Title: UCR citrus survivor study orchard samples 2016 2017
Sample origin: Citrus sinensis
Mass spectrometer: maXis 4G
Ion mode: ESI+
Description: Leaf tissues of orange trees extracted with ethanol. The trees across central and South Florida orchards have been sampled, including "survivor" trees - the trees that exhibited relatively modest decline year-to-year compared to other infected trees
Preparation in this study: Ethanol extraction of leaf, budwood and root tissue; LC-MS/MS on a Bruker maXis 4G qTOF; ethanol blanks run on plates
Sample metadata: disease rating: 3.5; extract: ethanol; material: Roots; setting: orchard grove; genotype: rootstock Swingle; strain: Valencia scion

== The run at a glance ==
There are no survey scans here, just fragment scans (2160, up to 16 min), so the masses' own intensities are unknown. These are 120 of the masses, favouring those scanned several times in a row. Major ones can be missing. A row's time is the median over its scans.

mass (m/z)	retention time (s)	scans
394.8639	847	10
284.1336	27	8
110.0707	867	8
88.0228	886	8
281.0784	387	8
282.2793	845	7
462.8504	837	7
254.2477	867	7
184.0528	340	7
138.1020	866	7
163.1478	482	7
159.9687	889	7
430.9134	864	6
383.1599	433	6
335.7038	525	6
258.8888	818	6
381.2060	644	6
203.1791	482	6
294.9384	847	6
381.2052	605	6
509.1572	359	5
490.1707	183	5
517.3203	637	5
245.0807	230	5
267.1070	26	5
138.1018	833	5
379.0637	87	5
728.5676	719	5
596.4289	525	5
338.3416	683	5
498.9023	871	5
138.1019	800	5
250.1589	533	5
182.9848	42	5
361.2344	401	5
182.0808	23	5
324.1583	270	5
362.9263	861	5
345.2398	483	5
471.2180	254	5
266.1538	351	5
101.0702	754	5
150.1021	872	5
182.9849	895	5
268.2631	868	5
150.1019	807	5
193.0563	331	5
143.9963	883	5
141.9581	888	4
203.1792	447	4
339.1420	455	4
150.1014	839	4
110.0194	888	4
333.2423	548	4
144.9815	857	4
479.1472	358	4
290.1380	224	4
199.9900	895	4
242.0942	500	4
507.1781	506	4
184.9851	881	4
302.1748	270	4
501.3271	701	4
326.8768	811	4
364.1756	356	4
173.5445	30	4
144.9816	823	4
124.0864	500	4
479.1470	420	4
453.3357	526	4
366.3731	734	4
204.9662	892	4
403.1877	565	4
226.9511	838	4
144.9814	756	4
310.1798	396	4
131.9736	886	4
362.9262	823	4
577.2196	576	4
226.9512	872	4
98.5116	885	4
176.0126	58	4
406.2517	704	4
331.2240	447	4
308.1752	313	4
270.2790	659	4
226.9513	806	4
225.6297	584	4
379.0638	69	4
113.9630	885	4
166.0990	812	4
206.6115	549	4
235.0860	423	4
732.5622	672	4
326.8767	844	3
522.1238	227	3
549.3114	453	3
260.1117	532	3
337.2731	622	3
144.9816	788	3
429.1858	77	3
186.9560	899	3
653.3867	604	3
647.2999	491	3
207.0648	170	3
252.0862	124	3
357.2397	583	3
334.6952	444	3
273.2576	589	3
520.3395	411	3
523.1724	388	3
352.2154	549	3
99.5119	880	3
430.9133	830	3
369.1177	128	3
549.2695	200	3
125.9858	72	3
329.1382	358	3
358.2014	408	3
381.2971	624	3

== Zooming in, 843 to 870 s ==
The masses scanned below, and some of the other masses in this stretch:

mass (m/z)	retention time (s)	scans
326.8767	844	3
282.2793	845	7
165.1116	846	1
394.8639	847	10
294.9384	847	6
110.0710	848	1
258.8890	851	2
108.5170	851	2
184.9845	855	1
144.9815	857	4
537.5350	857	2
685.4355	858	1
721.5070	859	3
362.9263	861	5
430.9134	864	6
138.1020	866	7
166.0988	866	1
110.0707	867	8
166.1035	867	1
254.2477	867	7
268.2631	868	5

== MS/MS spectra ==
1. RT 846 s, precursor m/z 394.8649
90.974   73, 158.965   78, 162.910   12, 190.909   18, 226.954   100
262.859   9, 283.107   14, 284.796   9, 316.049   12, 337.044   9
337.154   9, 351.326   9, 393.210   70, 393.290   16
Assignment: Reads as inorganic or metal-containing ion. (p = 0.80)

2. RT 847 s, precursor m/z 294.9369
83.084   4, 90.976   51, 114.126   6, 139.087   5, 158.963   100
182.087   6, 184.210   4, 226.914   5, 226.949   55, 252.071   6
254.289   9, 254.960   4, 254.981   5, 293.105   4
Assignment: Reads as salt cluster ion. (p = 0.80)

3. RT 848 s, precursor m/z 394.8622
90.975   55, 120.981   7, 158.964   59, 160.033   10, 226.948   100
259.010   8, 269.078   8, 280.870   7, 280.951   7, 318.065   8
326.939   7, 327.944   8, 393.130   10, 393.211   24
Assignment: Reads as inorganic or metal-containing ion. (p = 0.80)

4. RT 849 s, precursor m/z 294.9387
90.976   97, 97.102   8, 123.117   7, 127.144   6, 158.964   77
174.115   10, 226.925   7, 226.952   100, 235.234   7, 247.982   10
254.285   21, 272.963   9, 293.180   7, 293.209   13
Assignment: Reads as salt cluster ion. (p = 0.80)

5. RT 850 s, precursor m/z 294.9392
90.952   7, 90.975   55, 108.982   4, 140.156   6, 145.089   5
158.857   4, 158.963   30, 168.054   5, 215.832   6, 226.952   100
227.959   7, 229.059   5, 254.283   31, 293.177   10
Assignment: Reads as salt cluster ion. (p = 0.80)

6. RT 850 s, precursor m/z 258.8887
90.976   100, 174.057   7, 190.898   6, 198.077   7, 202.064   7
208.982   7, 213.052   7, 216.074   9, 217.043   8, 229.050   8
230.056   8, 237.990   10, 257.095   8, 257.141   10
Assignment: Likely salt cluster ion: CH5O4Cl2Na3K+. A better scan would help confirm this. (p = 0.94)

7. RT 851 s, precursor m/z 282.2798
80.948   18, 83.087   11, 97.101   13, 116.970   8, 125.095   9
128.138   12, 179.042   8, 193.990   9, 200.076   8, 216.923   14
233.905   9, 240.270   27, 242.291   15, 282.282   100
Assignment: Losses from the precursor: C2H2O to 240.270. Fragments with one fitting formula: 97.101 C7H13+, 83.087 C6H11+. No confident formula. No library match.

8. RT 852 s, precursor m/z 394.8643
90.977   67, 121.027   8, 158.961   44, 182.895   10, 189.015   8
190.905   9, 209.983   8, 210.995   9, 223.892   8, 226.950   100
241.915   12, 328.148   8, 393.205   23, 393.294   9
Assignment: Reads as inorganic or metal-containing ion. (p = 0.80)

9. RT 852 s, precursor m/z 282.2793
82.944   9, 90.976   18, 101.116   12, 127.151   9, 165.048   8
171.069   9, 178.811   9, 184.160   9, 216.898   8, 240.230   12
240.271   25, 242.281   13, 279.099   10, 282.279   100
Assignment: Tentative composition C18H36NO+. A better scan would help confirm this.

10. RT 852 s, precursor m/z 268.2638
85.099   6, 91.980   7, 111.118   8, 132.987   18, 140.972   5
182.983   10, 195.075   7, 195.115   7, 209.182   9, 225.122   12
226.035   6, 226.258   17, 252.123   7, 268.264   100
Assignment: Tentative composition C17H34NO+. A better scan would help confirm this.

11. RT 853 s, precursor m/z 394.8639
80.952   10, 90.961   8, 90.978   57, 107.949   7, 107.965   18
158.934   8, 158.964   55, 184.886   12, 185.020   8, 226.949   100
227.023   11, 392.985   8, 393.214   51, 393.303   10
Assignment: Reads as inorganic or metal-containing ion. (p = 0.80)

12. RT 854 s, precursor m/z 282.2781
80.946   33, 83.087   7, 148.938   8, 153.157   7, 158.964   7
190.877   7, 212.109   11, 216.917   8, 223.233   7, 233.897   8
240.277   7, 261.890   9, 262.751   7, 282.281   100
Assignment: Tentative composition C18H36NO+. A better scan would help confirm this.

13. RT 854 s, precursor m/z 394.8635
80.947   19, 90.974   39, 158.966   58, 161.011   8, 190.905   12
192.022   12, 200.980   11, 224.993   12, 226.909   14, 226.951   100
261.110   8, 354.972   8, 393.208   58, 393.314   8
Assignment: Reads as inorganic or metal-containing ion. (p = 0.80)

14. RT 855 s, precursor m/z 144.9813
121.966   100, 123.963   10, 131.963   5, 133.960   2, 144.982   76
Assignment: Reads as inorganic or metal-containing ion. (p = 0.80)

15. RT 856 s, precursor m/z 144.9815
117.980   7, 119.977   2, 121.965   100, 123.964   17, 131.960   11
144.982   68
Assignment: Reads as inorganic or metal-containing ion. (p = 0.80)

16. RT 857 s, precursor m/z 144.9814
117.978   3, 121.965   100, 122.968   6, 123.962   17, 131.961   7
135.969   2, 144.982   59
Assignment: Reads as inorganic or metal-containing ion. (p = 0.80)

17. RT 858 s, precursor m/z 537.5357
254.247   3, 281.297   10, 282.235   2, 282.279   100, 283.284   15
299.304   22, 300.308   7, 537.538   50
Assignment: Tentatively N-[2-(hexadecanoylamino)ethyl]hexadecanamide, CCCCCCCCCCCCCCCC(=O)NCCNC(=O)CCCCCCCCCCCCCCC or a related isomer (C34H68N2O2, [M+H]+). (p = 0.67). Likely class: Fatty Acyls. A better scan would help confirm this.
Peak assignments:
281.297 C18H37N2+
282.279 C18H36NO+
299.304 C18H39N2O+
537.538 precursor

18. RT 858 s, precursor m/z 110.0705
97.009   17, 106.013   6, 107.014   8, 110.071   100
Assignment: Likely formula C5H7N3 ([M+H]+, ion C5H8N3+).

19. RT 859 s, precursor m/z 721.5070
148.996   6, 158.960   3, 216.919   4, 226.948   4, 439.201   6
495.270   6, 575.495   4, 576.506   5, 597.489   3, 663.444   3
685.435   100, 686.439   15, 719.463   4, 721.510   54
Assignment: Tentative composition C44H70N2O4P+. This ion alone may not settle the call. Much of the strong signal is not assigned to this ion.

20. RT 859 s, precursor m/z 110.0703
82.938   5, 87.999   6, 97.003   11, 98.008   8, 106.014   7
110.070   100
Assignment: Tentative composition C5H8N3+. A better scan would help confirm this.

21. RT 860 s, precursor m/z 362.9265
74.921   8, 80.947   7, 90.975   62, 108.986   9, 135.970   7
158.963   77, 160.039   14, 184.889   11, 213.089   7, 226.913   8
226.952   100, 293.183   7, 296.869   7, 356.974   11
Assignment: Reads as salt cluster ion. (p = 0.80)

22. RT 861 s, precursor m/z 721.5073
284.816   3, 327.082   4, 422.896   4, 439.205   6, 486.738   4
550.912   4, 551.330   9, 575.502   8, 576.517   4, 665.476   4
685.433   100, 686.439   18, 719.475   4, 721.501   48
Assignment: Tentative composition C44H70N2O4P+. This ion alone may not settle the call. Much of the strong signal is not assigned to this ion.

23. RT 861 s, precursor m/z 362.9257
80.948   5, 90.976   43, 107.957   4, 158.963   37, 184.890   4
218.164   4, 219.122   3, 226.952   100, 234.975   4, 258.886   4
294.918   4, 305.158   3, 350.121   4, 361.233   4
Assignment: Reads as salt cluster ion. (p = 0.80)

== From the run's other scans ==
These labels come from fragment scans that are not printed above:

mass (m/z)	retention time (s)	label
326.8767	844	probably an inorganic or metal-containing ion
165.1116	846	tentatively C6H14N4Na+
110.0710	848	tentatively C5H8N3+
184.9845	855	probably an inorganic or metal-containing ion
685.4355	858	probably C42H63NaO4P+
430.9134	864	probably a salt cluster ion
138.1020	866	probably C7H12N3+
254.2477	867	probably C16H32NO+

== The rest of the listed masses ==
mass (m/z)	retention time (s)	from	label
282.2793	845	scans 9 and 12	tentatively C18H36NO+
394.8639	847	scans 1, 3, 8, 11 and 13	probably an inorganic or metal-containing ion
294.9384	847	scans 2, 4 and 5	probably a salt cluster ion
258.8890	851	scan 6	probably a salt cluster ion
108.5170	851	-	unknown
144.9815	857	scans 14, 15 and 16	probably an inorganic or metal-containing ion
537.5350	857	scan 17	tentatively N-[2-(hexadecanoylamino)ethyl]hexadecanamide or an isomer, C34H68N2O2 [M+H]+, usually a lab contaminant
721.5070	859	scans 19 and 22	tentatively C44H70N2O4P+ (the spectrum may be mixed)
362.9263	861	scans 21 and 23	probably a salt cluster ion
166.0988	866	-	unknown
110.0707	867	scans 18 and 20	probably C5H7N3 [M+H]+
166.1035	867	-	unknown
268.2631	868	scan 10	tentatively C17H34NO+